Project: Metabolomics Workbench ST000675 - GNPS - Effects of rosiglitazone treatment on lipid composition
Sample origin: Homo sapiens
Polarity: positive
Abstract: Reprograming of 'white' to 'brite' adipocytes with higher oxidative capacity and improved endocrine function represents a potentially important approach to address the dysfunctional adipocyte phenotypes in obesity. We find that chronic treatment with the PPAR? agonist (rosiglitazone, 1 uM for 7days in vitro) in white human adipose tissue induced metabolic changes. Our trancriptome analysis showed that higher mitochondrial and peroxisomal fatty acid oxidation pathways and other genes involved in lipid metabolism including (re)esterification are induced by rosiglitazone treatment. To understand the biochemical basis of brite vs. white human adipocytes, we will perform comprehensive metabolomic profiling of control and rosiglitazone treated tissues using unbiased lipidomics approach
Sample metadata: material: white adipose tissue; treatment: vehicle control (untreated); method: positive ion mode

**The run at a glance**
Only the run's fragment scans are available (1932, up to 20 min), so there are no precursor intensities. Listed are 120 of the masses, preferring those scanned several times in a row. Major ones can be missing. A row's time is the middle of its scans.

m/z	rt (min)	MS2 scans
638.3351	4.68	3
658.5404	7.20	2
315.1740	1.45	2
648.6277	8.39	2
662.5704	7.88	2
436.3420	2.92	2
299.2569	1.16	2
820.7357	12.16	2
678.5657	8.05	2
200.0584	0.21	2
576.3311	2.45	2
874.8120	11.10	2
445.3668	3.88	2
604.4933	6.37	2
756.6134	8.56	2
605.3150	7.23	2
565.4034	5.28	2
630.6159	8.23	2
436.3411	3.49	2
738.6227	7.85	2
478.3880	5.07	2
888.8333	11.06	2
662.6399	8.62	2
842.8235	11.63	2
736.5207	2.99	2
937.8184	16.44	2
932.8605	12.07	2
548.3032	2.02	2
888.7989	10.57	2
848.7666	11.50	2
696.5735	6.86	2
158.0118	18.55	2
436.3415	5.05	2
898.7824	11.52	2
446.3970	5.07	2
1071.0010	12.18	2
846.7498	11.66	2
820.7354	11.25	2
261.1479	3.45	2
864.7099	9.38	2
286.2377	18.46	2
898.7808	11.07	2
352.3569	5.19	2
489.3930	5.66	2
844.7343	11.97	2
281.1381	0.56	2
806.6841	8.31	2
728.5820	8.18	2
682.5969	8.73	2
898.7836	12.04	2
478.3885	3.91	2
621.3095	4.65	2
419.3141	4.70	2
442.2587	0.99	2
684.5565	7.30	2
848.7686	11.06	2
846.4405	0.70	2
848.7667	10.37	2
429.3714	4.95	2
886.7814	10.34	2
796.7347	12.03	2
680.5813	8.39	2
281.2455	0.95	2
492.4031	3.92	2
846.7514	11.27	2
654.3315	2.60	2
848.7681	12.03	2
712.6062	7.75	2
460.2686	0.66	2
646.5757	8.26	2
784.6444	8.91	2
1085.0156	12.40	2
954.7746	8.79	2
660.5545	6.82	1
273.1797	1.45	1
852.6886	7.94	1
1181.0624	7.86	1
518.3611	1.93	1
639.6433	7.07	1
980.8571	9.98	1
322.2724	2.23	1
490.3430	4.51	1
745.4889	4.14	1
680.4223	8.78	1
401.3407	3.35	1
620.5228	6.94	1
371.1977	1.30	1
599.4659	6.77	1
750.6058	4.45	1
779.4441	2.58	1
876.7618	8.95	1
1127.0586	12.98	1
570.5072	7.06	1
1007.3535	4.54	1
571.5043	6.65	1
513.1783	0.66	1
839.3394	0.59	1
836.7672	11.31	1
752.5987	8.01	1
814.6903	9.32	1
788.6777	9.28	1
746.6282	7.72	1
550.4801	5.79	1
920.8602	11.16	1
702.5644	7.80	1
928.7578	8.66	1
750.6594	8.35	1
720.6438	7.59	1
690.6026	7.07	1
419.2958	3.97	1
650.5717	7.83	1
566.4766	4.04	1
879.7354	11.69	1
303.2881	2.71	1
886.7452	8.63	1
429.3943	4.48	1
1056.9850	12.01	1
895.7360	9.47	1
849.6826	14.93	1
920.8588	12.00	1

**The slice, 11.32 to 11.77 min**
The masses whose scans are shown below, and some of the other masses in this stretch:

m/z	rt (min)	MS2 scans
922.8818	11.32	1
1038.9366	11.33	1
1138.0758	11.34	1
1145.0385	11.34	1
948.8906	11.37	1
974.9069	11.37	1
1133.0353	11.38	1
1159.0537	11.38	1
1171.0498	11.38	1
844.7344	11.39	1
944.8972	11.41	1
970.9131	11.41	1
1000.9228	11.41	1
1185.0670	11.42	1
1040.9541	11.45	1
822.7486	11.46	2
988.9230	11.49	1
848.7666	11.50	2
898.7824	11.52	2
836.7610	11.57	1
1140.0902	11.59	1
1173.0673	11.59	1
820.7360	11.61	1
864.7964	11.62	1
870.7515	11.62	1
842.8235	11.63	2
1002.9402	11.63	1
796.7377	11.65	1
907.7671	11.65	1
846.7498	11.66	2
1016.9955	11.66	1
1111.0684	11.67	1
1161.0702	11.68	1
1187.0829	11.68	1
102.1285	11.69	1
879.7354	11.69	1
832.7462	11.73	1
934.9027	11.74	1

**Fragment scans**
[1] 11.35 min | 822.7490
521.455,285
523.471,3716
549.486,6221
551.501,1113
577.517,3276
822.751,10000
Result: [M+NH4]+ of TG 48:1, C51H96O6 (rule-based lipid annotation). Only the total of carbons and double bonds is known.

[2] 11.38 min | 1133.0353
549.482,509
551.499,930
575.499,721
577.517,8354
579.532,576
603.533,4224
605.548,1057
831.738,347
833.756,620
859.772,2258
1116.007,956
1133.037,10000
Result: Composition C71H138NO8+; not identified further. Much of the strong signal is not assigned to this ion.

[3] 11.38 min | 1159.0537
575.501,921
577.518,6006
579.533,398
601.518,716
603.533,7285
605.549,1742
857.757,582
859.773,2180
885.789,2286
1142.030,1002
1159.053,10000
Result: Composition C73H140NO8+; not identified further.

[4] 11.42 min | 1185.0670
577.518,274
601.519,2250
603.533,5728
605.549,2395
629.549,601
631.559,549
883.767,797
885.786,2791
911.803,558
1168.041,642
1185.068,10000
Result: Ion formula probably C75H140NO8+. The selected precursor is its M+2 isotope peak.

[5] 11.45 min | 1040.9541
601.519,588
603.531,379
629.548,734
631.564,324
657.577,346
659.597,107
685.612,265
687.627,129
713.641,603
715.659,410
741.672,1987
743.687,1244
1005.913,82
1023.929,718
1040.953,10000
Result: Ion formula probably C67H126NO6+.

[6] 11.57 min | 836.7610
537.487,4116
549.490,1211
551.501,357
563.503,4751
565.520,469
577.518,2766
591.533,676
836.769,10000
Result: Ion C52H102NO6+, likely [M+NH4]+ of C52H98O6; structure open.

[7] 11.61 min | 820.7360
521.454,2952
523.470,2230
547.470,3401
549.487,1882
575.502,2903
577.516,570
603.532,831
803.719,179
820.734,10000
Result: Level 3: TG 48:2 | C51H94O6 | [M+NH4]+. Sum composition; the individual chains are not resolved.

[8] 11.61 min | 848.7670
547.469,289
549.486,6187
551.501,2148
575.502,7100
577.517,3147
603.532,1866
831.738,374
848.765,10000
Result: Level 3: TG 50:2 | C53H98O6 | [M+NH4]+. Only the total of carbons and double bonds is known.

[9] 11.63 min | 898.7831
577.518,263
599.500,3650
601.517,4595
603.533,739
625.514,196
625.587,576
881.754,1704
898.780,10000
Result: [M+NH4]+ of TG 54:5, C57H100O6 (rule-based lipid annotation). Only the total of carbons and double bonds is known.

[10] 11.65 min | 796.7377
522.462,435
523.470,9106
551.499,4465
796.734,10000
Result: Lipid: TG 46:0 (C49H94O6, [M+NH4]+). Only the total of carbons and double bonds is known.

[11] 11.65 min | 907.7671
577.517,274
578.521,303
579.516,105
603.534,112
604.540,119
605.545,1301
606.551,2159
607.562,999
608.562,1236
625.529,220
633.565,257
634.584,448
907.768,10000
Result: Ion formula probably C59H103O6+. This ion alone may not settle the call.

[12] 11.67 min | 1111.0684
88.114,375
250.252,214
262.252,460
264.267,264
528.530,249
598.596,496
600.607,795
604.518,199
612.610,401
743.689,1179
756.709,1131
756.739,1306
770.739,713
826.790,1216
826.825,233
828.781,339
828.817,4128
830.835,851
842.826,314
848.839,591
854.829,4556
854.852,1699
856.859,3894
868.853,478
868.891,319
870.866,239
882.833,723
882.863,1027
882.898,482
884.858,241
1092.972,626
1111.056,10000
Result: Ion formula probably C73H140NO5+.
Ranked candidates for C73H139NO5 [M+H]+: CCCCCCCCCCCCCCCCCCCCCCCCC=CC(O)C(CO)NC(=O)CCCCCCCCCCCC=CCC=CCCCCCCCCCCCOC(=O)CCCCCCCCCCCCCCC 0.07 | CCCCCCCCCCCCCCCCCCCCCCC=CC(O)C(CO)NC(=O)CCCCCCCCCCCCCC=CCC=CCCCCCCCCCCCOC(=O)CCCCCCCCCCCCCCC 0.07 | CCCCCCCCCCCCCCCCCCCCC=CC(O)C(CO)NC(=O)CCCCCCCCCCCCCCCC=CCC=CCCCCCCCCCCCOC(=O)CCCCCCCCCCCCCCC 0.05 | CCCCCCCCCCCCCCCCC=CC(O)C(CO)NC(=O)CCCCCCCCCCCCCCCCCCCC=CCC=CCCCCCCCCCCCOC(=O)CCCCCCCCCCCCCCC 0.05 | CCCCCCCCCCCCCCCCCCC=CC(O)C(CO)NC(=O)CCCCCCCCCCCCCCCCCC=CCC=CCCCCCCCCCCCOC(=O)CCCCCCCCCCCCCCC 0.04 | something else 0.72

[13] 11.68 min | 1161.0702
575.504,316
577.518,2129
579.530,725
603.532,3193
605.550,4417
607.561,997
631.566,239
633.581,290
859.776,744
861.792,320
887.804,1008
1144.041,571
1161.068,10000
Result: Ion formula probably C73H142NO8+.

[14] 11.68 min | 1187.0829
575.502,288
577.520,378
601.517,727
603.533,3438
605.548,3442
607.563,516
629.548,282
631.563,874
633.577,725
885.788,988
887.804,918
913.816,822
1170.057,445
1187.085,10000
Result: Ion formula probably C75H144NO8+.

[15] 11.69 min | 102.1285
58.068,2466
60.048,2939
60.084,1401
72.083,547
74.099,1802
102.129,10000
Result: Ion formula probably C6H16N+.

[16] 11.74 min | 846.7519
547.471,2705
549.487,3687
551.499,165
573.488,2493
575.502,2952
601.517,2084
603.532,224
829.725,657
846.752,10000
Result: triacylglycerol; TG 50:3; C53H96O6; [M+NH4]+. Sum composition; the individual chains are not resolved.

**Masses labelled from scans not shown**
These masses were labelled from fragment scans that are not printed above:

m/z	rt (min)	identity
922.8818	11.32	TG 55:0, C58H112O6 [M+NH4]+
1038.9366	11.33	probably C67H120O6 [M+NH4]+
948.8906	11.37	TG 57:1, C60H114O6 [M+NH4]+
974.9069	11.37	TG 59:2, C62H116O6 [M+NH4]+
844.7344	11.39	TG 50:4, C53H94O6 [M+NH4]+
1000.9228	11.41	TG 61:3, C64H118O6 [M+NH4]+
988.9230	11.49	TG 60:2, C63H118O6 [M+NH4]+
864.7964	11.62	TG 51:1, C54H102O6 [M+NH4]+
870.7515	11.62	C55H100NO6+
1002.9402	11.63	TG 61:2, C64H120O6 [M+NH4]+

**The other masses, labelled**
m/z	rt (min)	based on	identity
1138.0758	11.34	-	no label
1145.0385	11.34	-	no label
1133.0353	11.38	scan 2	probably C71H138NO8+ (the spectrum may be mixed)
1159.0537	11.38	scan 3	probably C73H140NO8+
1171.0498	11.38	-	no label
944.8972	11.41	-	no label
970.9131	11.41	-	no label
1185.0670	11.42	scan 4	perhaps an isotope peak of C75H140NO8+
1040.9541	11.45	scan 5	tentatively C67H126NO6+
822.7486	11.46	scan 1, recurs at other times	TG 48:1, C51H96O6 [M+NH4]+ (perhaps background, or a peak's tail)
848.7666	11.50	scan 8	TG 50:2, C53H98O6 [M+NH4]+
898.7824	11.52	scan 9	TG 54:5, C57H100O6 [M+NH4]+
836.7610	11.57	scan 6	probably C52H98O6 [M+NH4]+
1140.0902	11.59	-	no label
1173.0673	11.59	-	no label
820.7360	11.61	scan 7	TG 48:2, C51H94O6 [M+NH4]+
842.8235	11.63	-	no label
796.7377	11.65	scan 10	TG 46:0, C49H94O6 [M+NH4]+
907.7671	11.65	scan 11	tentatively C59H103O6+
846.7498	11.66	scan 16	TG 50:3, C53H96O6 [M+NH4]+
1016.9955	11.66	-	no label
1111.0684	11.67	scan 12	tentatively C73H140NO5+
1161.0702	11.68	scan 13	tentatively C73H142NO8+
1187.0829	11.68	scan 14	tentatively C75H144NO8+
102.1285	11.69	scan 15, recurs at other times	tentatively C6H16N+ (perhaps background, or a peak's tail)
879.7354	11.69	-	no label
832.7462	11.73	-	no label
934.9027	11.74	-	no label